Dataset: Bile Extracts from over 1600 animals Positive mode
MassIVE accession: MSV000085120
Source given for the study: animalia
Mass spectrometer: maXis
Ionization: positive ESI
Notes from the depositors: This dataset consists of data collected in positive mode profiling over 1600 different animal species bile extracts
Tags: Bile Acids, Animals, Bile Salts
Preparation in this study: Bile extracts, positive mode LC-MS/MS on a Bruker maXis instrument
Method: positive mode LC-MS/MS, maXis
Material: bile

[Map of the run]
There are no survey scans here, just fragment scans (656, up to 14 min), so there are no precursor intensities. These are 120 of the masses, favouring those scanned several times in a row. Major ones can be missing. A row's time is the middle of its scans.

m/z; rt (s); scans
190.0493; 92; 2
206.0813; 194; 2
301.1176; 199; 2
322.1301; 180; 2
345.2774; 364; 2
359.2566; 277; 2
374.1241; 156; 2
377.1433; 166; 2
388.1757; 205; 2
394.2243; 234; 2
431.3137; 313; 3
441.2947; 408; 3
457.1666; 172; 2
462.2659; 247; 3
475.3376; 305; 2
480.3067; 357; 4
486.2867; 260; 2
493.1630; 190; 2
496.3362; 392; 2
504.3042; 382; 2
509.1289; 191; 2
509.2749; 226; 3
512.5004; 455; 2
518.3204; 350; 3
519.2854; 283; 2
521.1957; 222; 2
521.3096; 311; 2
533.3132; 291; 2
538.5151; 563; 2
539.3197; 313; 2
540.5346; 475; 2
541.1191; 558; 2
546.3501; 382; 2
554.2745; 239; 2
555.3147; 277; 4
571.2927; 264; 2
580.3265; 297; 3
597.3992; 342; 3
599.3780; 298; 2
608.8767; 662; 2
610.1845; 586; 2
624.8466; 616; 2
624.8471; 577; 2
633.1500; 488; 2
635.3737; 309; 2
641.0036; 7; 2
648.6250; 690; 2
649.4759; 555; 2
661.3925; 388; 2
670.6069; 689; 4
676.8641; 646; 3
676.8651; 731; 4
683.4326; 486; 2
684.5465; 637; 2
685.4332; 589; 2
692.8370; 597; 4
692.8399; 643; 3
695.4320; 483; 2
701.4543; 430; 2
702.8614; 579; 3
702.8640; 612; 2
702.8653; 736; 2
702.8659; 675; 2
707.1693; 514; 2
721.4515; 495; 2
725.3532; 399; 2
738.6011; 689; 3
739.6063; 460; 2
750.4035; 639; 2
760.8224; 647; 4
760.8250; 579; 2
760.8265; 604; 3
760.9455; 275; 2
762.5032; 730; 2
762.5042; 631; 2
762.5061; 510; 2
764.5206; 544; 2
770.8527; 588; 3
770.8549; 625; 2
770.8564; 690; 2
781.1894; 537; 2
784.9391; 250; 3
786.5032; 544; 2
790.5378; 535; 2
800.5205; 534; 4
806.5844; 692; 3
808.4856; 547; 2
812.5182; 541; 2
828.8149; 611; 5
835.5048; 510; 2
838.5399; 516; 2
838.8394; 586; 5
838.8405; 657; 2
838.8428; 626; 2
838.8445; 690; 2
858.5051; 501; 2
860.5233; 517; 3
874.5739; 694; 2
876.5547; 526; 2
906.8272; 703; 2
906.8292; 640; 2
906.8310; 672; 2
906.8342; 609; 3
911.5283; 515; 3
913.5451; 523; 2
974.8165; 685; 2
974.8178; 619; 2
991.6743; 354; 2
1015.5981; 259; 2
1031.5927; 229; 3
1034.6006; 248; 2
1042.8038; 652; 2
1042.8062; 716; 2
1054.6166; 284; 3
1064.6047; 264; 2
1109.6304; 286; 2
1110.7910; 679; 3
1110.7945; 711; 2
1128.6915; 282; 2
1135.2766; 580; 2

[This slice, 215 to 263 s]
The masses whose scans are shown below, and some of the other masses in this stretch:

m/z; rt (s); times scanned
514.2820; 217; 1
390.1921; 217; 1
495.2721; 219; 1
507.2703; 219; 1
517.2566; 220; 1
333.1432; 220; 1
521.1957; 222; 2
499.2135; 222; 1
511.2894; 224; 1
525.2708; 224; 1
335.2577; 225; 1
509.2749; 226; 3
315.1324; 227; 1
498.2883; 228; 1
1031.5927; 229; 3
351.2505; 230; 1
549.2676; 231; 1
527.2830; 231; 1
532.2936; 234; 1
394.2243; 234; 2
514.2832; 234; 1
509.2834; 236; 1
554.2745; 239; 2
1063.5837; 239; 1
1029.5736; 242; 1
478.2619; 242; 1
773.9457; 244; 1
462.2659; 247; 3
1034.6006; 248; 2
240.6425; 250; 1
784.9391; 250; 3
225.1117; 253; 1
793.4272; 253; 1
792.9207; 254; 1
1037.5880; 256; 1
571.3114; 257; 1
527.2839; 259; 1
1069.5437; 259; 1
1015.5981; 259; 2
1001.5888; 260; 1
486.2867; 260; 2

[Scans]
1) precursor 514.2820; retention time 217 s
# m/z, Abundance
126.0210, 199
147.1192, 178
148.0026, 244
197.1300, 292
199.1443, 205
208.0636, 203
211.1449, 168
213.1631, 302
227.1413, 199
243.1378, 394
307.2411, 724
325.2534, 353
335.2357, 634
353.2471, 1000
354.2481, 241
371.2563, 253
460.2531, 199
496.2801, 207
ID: Tentatively CC(CCC(=O)NCCS(=O)(=O)O)C1CCC2C3C(O)CC4CC(O)CCC4(C)C3CC(=O)C12C or a related isomer (C26H43NO7S, [M+H]+). Class: Steroids and steroid derivatives.
Peak assignments: 126.0210 = C2H8NO3S+; 147.1192 = C8H19S+; 208.0636 = C7H14NO4S+; 213.1631 = C16H21+; 227.1413 = C16H19O+; 243.1378 = C16H19O2+; 307.2411 = C23H31+; 335.2357 = C24H31O+; 353.2471 = C24H33O2+; 371.2563 = C24H35O3+; 460.2531 = C26H38NO4S+ (3 H2O lost)
Candidates for C26H43NO7S [M+H]+, with the chance of each: CC(CCC(=O)NCCS(=O)(=O)O)C1CCC2C3C(O)CC4CC(O)CCC4(C)C3CC(=O)C12C (0.41); none of these (0.59)

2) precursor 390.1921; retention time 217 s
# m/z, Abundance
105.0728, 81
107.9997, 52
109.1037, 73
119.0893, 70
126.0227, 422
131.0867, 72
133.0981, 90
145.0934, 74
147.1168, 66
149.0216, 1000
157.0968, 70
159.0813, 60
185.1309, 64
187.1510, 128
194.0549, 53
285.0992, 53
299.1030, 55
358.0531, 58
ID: Low-mass fragments fit 147.1168 C11H15+.

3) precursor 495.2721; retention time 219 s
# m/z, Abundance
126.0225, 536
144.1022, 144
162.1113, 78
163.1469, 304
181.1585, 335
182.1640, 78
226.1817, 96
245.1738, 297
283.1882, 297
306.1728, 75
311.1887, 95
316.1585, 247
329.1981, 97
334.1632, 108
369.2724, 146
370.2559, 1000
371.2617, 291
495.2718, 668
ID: C22H43N2O8S+; most likely C22H42N2O8S as [M+H]+. No structure assigned.
Peak assignments: 126.0225 = C2H8NO3S+; 144.1022 = C7H14NO2+; 162.1113 = C7H16NO3+; 163.1469 = C12H19+; 181.1585 = C12H21O+; 245.1738 = C13H25O4+; 283.1882 = C16H27O4+; 306.1728 = C14H28NO4S+ (C8H15NO4 lost); 311.1887 = C14H31O5S+ (C8H12N2O3 lost); 316.1585 = C15H26NO4S+ (C7H17NO4 lost); 369.2724 = C20H37N2O4+ (C2H6O4S lost); 370.2559 = C20H36NO5+ (C2H7NO3S lost); 495.2718 = C22H43N2O8S+ precursor
Candidates for C22H42N2O8S [M+H]+, with the chance of each: C[N+](C)(C)CC(CC(=O)[O-])OC(=O)CCCCCCCCCCCC(=O)NCCS(=O)(=O)O (in silico) (0.21); none of these (0.79)

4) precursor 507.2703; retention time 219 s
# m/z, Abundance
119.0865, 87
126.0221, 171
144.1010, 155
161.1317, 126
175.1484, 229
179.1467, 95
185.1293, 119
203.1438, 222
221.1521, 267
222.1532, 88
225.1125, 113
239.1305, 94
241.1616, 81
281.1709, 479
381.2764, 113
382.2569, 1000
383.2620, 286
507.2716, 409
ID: Ion formula probably C23H43N2O8S+.
Peak assignments: 119.0865 = C9H11+; 126.0221 = C2H8NO3S+; 144.1010 = C7H14NO2+; 161.1317 = C12H17+; 175.1484 = C13H19+; 185.1293 = C9H17N2O2+; 203.1438 = C14H19O+; 221.1521 = C14H21O2+; 225.1125 = C12H17O4+; 239.1305 = C10H23O4S+; 241.1616 = C14H25OS+; 281.1709 = C11H25N2O6+; 382.2569 = C21H36NO5+ (C2H7NO3S lost); 507.2716 = C23H43N2O8S+ precursor
Candidates for C23H42N2O8S [M+H]+, with the chance of each: C[N+](C)(C)CC(CC(=O)[O-])OC(=O)CCCCCCCC=CCCCC(=O)NCCS(=O)(=O)O (in silico) (0.19); none of these (0.81)

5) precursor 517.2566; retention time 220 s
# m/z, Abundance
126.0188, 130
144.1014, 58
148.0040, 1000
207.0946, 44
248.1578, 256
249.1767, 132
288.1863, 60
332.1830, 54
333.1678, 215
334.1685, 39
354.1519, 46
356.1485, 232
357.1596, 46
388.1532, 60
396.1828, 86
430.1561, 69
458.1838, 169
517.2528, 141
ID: Appears at about the same time as scan 3, and the two masses fit one molecule, C22H42N2O8S, as [M+H]+ there and [M+Na]+ here. The ion is then C22H42N2NaO8S+.
Peak assignments: 126.0188 = C5H4NO3+; 144.1014 = C7H14NO2+; 148.0040 = C2H7NNaO3S+; 207.0946 = C11H15N2S+; 354.1519 = C15H25NNaO7+ (C7H17NOS lost); 356.1485 = C15H27NNaO5S+ (C7H15NO3 lost); 357.1596 = C14H29O8S+ (C8H13N2Na lost); 458.1838 = C19H33NNaO8S+ (C3H9N lost); 517.2528 = C22H42N2NaO8S+ precursor

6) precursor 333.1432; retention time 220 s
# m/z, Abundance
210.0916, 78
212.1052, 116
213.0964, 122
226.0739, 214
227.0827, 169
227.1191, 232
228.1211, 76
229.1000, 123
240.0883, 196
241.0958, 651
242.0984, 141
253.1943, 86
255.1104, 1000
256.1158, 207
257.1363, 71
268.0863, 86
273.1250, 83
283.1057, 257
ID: C17H21N2O5+; most likely C17H20N2O5 as [M+H]+. No structure assigned.
Peak assignments: 210.0916 = C14H12NO+ (C3H9NO4 lost); 212.1052 = C14H14NO+ (C3H7NO4 lost); 226.0739 = C13H10N2O2+•; 227.0827 = C13H11N2O2+ (C4H10O3 lost); 227.1191 = C14H15N2O+ (C3H6O4 lost); 240.0883 = C14H12N2O2+•; 241.0958 = C14H13N2O2+ (C3H8O3 lost); 283.1057 = C16H15N2O3+

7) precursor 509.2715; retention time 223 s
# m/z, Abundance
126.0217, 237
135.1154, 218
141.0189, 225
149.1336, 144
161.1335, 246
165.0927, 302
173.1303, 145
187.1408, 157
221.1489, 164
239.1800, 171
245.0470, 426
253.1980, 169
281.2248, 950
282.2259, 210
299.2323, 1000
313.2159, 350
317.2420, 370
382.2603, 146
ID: Ion formula probably C27H41O9+. This scan alone may not settle the call. Some main peaks are unassigned, so the spectrum may be mixed.

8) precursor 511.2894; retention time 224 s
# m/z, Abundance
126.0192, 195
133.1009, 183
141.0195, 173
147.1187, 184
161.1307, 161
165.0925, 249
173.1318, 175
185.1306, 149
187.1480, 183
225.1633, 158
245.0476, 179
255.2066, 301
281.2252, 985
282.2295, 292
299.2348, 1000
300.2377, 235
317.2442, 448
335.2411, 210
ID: Low-mass fragments fit 173.1318 C13H17+, 133.1009 C10H13+, 126.0192 C5H4NO3+.

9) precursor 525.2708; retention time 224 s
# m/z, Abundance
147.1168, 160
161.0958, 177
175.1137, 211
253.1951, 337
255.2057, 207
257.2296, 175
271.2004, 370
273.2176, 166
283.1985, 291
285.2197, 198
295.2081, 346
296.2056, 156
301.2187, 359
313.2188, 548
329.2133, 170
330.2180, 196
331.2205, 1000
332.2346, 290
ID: Ion formula probably C27H41O10+. Some main peaks are unassigned, so the spectrum may be mixed.

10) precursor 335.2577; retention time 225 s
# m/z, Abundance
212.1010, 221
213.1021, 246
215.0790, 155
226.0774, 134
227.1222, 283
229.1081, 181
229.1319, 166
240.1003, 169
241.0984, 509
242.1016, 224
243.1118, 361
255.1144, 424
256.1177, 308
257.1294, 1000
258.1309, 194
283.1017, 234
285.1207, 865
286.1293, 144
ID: Ion formula probably C21H35O3+. This scan alone may not settle the call. Some main peaks are unassigned, so the spectrum may be mixed.

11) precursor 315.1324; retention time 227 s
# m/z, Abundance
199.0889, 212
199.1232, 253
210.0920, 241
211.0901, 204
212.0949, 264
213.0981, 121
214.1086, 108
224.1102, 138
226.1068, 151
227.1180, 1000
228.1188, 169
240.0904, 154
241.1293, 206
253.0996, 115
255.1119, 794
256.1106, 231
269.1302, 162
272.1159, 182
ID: C17H19N2O4+; most likely C17H18N2O4 as [M+H]+. No structure assigned.
Peak assignments: 199.1232 = C13H15N2+ (C4H4O4 lost); 210.0920 = C14H12NO+ (C3H7NO3 lost); 212.0949 = C13H12N2O+•; 226.1068 = C11H16NO4+ (C6H3N lost); 227.1180 = C14H15N2O+ (C3H4O3 lost); 240.0904 = C14H12N2O2+•; 255.1119 = C15H15N2O2+ (C2H4O2 lost); 256.1106 = C16H16O3+•; 272.1159 = C15H16N2O3+•
Candidates for C17H18N2O4 [M+H]+, with the chance of each: C=CC1=C(C)C(=O)NC1=Cc1[nH]c(C=O)c(CCC(=O)O)c1C (0.10); C=CC1=C(C)C(=Cc2[nH]c(C=O)c(CCC(=O)O)c2C)NC1=O (0.04); none of these (0.86)

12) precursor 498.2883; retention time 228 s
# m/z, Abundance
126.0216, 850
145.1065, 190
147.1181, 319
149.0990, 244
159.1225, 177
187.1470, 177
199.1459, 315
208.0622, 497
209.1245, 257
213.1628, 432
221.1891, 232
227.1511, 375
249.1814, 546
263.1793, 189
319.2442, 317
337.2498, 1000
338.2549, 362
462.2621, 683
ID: Likely Taurocholic acid, CC(CCC(=O)NCCS(=O)(=O)O)C1CCC2C3C(O)CC4CC(O)CCC4(C)C3CC(O)C12C or a close isomer (C26H45NO7S, [M+H-H2O]+). Class: Steroids and steroid derivatives.
Peak assignments: 126.0216 = C2H8NO3S+; 149.0990 = C7H17OS+; 187.1470 = C14H19+; 208.0622 = C7H14NO4S+; 213.1628 = C16H21+; 221.1891 = C15H25O+; 263.1793 = C20H23+; 319.2442 = C21H35S+ (C5H9NO6 lost); 337.2498 = C24H33O+
Candidates, with the chance of each: Taurocholic acid, CC(CCC(=O)NCCS(=O)(=O)O)C1CCC2C3C(O)CC4CC(O)CCC4(C)C3CC(O)C12C as [M+H-H2O]+ (0.48); CC(CCC(=O)NCCS(=O)(=O)O)C1CCC2(O)C3C(O)CC4CC(O)CCC4(C)C3CCC12C as [M+H-H2O]+ (0.04); CC(CCC(=O)NCCS(=O)(=O)O)C1CCC2C3CCC4CC(=O)CCC4(C)C3CC(O)C12C as [M+H]+ (in silico) (0.03); none of these (0.45)

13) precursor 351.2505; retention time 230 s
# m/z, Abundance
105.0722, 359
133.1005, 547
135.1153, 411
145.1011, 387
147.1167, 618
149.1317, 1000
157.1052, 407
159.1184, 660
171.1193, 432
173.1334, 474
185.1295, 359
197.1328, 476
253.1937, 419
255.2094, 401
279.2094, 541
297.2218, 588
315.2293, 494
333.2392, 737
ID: C21H35O4+; most likely C21H34O4 as [M+H]+. No structure assigned.
Peak assignments: 133.1005 = C10H13+; 135.1153 = C10H15+; 145.1011 = C11H13+; 147.1167 = C11H15+; 149.1317 = C11H17+; 173.1334 = C13H17+ (C8H18O4 lost); 253.1937 = C19H25+; 255.2094 = C19H27+; 279.2094 = C21H27+; 297.2218 = C21H29O+ (3 H2O lost); 315.2293 = C21H31O2+ (2 H2O lost); 333.2392 = C21H33O3+ (H2O lost)
Candidates for C21H34O4 [M+H]+, with the chance of each: 3alpha,20alpha,21-Trihydroxy-5beta-pregnane-11-one, CC12CC(=O)C3C(CCC4CC(O)CCC43C)C1CCC2C(O)CO (0.15); Pregnanetriolone, CC(O)C1(O)CCC2C3CCC4CC(O)CCC4(C)C3C(=O)CC21C (0.07); none of these (0.78)

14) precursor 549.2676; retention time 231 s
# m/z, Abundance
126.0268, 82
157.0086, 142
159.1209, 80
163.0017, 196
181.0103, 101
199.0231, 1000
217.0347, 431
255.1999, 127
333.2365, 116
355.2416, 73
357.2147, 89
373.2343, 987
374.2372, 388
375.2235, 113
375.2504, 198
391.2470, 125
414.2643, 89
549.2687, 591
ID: Ion formula probably C27H42NaO10+.
Peak assignments: 181.0103 = C6H6NaO5+; 199.0231 = C8H7O6+; 217.0347 = C8H9O7+; 373.2343 = C21H34NaO4+ (C6H8O6 lost); 549.2687 = C27H42NaO10+ precursor

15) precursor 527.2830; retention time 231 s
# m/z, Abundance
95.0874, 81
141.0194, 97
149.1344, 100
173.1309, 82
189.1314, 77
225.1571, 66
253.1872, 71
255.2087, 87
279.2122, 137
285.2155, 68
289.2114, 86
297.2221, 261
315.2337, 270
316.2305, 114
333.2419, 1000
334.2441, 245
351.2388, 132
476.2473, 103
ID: Ion formula C27H43O10+; adduct and structure open.
Peak assignments: 173.1309 = C13H17+; 255.2087 = C19H27+; 279.2122 = C21H27+; 297.2221 = C21H29O+; 333.2419 = C21H33O3+ (C6H10O7 lost); 351.2388 = C17H35O7+ (C10H8O3 lost)
Candidates for C27H42O10 [M+H]+, with the chance of each: CC12CC(=O)C3C(CCC4CC(OC5OC(C(=O)O)C(O)C(O)C5O)CCC43C)C1CCC2C(O)CO (0.22); CC12CCC(O)CC1CCC1C2CCC2(C)C1CCC2(O)C(=O)COC1OC(C(=O)O)C(O)C(O)C1O (0.05); none of these (0.73)

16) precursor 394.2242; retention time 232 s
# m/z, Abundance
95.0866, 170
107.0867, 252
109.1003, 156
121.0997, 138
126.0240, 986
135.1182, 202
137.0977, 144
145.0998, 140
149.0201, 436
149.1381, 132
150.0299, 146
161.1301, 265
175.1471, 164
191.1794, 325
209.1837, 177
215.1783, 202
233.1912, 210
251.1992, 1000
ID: Ion formula probably C18H36NO6S+. This scan alone may not settle the call.

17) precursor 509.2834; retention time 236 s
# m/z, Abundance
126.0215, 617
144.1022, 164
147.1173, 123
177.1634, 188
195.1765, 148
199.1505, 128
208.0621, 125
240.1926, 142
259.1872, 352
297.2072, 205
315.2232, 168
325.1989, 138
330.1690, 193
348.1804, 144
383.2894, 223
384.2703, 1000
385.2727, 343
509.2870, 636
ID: C23H45N2O8S+; most likely C23H44N2O8S as [M+H]+. No structure assigned. This scan alone may not settle the call.
Peak assignments: 126.0215 = C2H8NO3S+; 144.1022 = C7H14NO2+; 147.1173 = C11H15+; 177.1634 = C13H21+; 199.1505 = C12H23S+; 208.0621 = C7H14NO4S+; 297.2072 = C17H29O4+; 325.1989 = C18H29O5+; 330.1690 = C16H26O7+•; 383.2894 = C21H39N2O4+ (C2H6O4S lost); 509.2870 = C23H45N2O8S+ precursor
Candidates for C23H44N2O8S [M+H]+, with the chance of each: C[N+](C)(C)CC(CC(=O)[O-])OC(=O)CCCCCCCCCCCCC(=O)NCCS(=O)(=O)O (in silico) (0.16); none of these (0.84)

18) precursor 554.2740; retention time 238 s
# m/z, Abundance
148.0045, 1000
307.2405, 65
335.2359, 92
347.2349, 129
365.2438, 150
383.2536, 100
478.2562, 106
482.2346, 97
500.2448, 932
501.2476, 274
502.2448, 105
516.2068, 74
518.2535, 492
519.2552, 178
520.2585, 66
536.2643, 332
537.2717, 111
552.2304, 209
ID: Tentatively CC(CC(O)C(=O)NCCS(=O)(=O)O)C1CCC2C3C(O)CC4CC(O)CCC4(C)C3CC(O)C12C or a related isomer (C26H45NO8S, [M+Na]+). Class: Steroids and steroid derivatives.
Peak assignments: 148.0045 = C2H7NNaO3S+; 383.2536 = C23H36NaO3+ (C3H9NO5S lost); 536.2643 = C26H43NNaO7S+ (H2O lost); 537.2717 = C26H44NNaO7S+•
Candidates for C26H45NO8S [M+Na]+, with the chance of each: CC(CC(O)C(=O)NCCS(=O)(=O)O)C1CCC2C3C(O)CC4CC(O)CCC4(C)C3CC(O)C12C (0.39); CC(CC(O)C(=O)NCCS(=O)(=O)O)C1CC(O)C2C3C(O)CC4CC(O)CCC4(C)C3CCC12C (0.05); none of these (0.56)

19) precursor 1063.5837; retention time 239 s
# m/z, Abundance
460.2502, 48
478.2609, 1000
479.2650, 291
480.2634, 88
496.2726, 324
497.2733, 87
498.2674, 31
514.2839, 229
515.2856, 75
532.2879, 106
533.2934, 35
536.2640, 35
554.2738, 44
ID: C52H91N2O16S2+; most likely C26H45NO8S as [2M+H]+. No structure assigned. Another ion of the same compound would help confirm this.

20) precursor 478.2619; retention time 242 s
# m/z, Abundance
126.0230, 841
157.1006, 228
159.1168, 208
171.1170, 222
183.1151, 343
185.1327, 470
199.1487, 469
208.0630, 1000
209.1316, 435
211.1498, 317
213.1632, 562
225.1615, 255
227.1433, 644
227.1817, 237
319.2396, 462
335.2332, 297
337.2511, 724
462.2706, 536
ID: Ion formula probably C26H40NO5S+.
Peak assignments: 157.1006 = C12H13+; 159.1168 = C12H15+; 171.1170 = C13H15+; 183.1151 = C14H15+; 185.1327 = C14H17+; 199.1487 = C15H19+; 208.0630 = C7H14NO4S+; 209.1316 = C16H17+; 211.1498 = C13H23S+; 213.1632 = C16H21+; 225.1615 = C17H21+; 227.1433 = C16H19O+; 227.1817 = C14H27S+; 319.2396 = C24H31+; 337.2511 = C24H33O+ (C2H7NO4S lost)

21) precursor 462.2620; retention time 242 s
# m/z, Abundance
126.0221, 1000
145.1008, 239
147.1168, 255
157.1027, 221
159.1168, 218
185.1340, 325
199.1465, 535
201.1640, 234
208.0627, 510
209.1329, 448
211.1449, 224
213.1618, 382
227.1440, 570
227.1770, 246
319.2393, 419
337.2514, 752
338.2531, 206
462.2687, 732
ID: Ion formula probably C26H40NO4S+.
Peak assignments: 126.0221 = C2H8NO3S+; 145.1008 = C11H13+; 147.1168 = C11H15+; 159.1168 = C12H15+; 185.1340 = C11H21S+; 199.1465 = C15H19+; 201.1640 = C15H21+; 208.0627 = C7H14NO4S+; 209.1329 = C16H17+; 213.1618 = C16H21+; 227.1440 = C16H19O+; 319.2393 = C24H31+; 337.2514 = C24H33O+ (C2H7NO3S lost); 462.2687 = C26H40NO4S+ precursor

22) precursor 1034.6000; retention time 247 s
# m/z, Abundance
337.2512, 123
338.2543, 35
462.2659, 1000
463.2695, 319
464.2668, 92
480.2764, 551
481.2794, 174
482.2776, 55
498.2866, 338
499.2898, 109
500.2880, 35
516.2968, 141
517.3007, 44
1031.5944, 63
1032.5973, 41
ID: Ion formula probably C46H92N5O16S2+. Another ion of the same compound would help confirm this.

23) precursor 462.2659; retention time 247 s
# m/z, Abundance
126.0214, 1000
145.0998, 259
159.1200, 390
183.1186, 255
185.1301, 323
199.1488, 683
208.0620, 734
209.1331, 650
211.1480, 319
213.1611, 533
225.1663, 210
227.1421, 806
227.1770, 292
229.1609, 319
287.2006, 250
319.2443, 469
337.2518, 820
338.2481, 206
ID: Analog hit: Taurodeoxycholic acid | CC(CCC(=O)NCCS(=O)(=O)O)C1CCC2C3CCC4CC(O)CCC4(C)C3CC(O)C12C | [M+H-2H2O]+ | delta -2.0157 | -H2. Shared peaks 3, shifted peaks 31. That gives C26H40NO4S+. The scaffold is a hypothesis.
Peak assignments: 126.0214 = C2H8NO3S+; 145.0998 = C11H13+; 159.1200 = C9H19S+; 183.1186 = C11H19S+; 199.1488 = C15H19+; 208.0620 = C7H14NO4S+; 209.1331 = C16H17+; 211.1480 = C16H19+; 225.1663 = C14H25S+; 227.1421 = C16H19O+; 229.1609 = C13H25OS+; 319.2443 = C21H35S+ (C5H5NO4 lost); 337.2518 = C24H33O+ (C2H7NO3S lost)

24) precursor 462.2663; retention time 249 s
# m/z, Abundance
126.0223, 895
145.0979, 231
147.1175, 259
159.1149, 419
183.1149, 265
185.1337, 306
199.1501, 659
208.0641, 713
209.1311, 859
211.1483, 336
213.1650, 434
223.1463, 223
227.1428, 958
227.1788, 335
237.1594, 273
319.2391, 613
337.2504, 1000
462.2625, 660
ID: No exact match. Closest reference: Taurocholic acid, CC(CCC(=O)NCCS(=O)(=O)O)C1CCC2C3C(O)CC4CC(O)CCC4(C)C3CC(O)C12C ([M+H-2H2O]+ 480.2778), shifted by -18.0106 (-H2O). 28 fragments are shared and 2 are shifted. That gives C26H40NO4S+. Treat the relationship as a lead only.
Peak assignments: 126.0223 = C2H8NO3S+; 147.1175 = C11H15+; 199.1501 = C12H23S+; 208.0641 = C7H14NO4S+; 209.1311 = C16H17+; 211.1483 = C16H19+; 213.1650 = C13H25S+; 223.1463 = C17H19+; 227.1428 = C16H19O+; 227.1788 = C17H23+; 319.2391 = C24H31+; 337.2504 = C24H33O+ (C2H7NO3S lost); 462.2625 = C26H40NO4S+ precursor

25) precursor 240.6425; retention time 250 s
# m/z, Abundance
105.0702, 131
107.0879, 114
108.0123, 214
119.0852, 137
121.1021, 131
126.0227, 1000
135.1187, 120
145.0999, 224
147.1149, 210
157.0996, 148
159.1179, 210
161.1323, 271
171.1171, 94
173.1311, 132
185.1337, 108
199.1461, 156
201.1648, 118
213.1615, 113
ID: Unknown.

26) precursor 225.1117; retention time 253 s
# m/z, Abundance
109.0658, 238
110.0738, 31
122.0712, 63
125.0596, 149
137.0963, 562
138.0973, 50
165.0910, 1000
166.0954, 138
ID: C12H17O4+; most likely C12H16O4 as [M+H]+. No structure assigned.
Peak assignments: 125.0596 = C7H9O2+ (C5H8O2 lost); 137.0963 = C9H13O+ (C3H4O3 lost); 165.0910 = C10H13O2+ (C2H4O2 lost)

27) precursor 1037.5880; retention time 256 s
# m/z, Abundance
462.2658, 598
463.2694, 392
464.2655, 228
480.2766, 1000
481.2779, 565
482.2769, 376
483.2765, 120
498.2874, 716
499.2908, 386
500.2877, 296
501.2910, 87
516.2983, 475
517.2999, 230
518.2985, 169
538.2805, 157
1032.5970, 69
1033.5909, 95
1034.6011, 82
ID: Ion formula C52H93O16S2+; adduct and structure open. This scan alone may not settle the call.
Peak assignments: 482.2769 = C33H38O3+•; 500.2877 = C33H40O4+•

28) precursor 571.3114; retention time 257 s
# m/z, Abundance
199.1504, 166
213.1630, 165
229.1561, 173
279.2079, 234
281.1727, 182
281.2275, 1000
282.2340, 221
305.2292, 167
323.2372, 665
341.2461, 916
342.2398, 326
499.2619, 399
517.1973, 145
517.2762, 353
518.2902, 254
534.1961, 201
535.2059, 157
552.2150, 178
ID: Ion formula probably C29H47O11+.
Peak assignments: 213.1630 = C16H21+; 279.2079 = C21H27+; 281.1727 = C16H25O4+; 281.2275 = C21H29+; 282.2340 = C21H30+•; 305.2292 = C16H33O5+; 341.2461 = C23H33O2+; 517.2762 = C29H41O8+ (3 H2O lost); 518.2902 = C29H42O8+•

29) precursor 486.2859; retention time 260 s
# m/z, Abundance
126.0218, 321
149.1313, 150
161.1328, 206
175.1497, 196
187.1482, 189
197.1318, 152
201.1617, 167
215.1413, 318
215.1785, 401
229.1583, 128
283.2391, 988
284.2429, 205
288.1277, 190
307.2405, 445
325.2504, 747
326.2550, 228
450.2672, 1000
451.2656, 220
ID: Ion formula C25H44NO6S+; adduct and structure open. Class: Steroids and steroid derivatives.
Peak assignments: 126.0218 = C2H8NO3S+; 149.1313 = C11H17+; 161.1328 = C12H17+; 187.1482 = C14H19+; 197.1318 = C15H17+; 215.1413 = C15H19O+; 215.1785 = C16H23+; 229.1583 = C16H21O+; 288.1277 = C13H22NO4S+ (C12H22O2 lost); 307.2405 = C23H31+; 325.2504 = C23H33O+; 450.2672 = C25H40NO4S+ (2 H2O lost)

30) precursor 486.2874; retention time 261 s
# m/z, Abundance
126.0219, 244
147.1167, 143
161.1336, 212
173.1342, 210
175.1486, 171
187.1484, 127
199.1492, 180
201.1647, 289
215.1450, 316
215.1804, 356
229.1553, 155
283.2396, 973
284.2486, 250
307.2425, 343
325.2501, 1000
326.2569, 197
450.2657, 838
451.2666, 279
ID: Level 2: C25H43NO6S | [M+H]+ | CC(CC(=O)NCCS(=O)(=O)O)C1CCC2C3C(O)CC4CC(O)CCC4(C)C3CCC12C.
Peak assignments: 126.0219 = C2H8NO3S+; 147.1167 = C11H15+; 173.1342 = C10H21S+; 175.1486 = C13H19+; 187.1484 = C14H19+; 199.1492 = C15H19+; 201.1647 = C15H21+; 215.1450 = C12H23OS+; 215.1804 = C16H23+; 283.2396 = C21H31+; 284.2486 = C21H32+•; 325.2501 = C23H33O+; 450.2657 = C25H40NO4S+ (2 H2O lost)

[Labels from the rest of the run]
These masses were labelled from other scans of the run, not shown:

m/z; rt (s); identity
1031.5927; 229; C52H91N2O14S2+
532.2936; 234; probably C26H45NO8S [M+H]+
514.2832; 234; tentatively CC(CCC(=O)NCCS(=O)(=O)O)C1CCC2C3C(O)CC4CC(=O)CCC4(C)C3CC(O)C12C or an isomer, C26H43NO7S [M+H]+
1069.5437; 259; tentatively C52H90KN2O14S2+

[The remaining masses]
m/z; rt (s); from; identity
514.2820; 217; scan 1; tentatively CC(CCC(=O)NCCS(=O)(=O)O)C1CCC2C3C(O)CC4CC(O)CCC4(C)C3CC(=O)C12C or an isomer, C26H43NO7S [M+H]+
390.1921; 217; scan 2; unlabelled
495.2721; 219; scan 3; probably C22H42N2O8S [M+H]+
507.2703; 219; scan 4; tentatively C23H43N2O8S+
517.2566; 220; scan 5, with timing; probably [M+Na]+ of the molecule that gives 495.2721 (C22H42N2O8S)
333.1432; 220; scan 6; probably C17H20N2O5 [M+H]+
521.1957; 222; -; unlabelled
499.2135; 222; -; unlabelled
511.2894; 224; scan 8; unlabelled
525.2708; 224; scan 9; tentatively C27H41O10+ (the spectrum may be mixed)
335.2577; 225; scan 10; tentatively C21H35O3+ (the spectrum may be mixed)
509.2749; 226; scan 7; tentatively C27H41O9+ (the spectrum may be mixed)
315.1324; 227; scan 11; probably C17H18N2O4 [M+H]+
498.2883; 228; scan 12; likely Taurocholic acid or an isomer, C26H45NO7S [M+H-H2O]+
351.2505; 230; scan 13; probably C21H34O4 [M+H]+
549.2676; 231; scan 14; tentatively C27H42NaO10+
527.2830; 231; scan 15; C27H43O10+
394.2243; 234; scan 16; tentatively C18H36NO6S+
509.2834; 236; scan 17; probably C23H44N2O8S [M+H]+
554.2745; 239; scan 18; tentatively CC(CC(O)C(=O)NCCS(=O)(=O)O)C1CCC2C3C(O)CC4CC(O)CCC4(C)C3CC(O)C12C or an isomer, C26H45NO8S [M+Na]+
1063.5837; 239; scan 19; probably C26H45NO8S [2M+H]+
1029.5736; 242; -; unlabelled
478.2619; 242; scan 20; tentatively C26H40NO5S+
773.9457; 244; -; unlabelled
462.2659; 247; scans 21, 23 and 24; tentatively C26H40NO4S+
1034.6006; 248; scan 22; tentatively C46H92N5O16S2+
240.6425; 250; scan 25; unlabelled
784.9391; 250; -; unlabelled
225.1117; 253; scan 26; probably C12H16O4 [M+H]+
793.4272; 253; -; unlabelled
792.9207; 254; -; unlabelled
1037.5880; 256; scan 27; probably C52H93O16S2+
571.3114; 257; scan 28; tentatively C29H47O11+
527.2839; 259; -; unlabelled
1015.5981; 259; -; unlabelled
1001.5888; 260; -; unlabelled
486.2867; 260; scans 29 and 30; putatively CC(CC(=O)NCCS(=O)(=O)O)C1CCC2C3C(O)CC4CC(O)CCC4(C)C3CCC12C, C25H43NO6S [M+H]+

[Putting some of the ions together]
- At 219 s, 2 masses probably come from one molecule, C22H42N2O8S: 495.2721 [M+H]+ and 517.2566 [M+Na]+.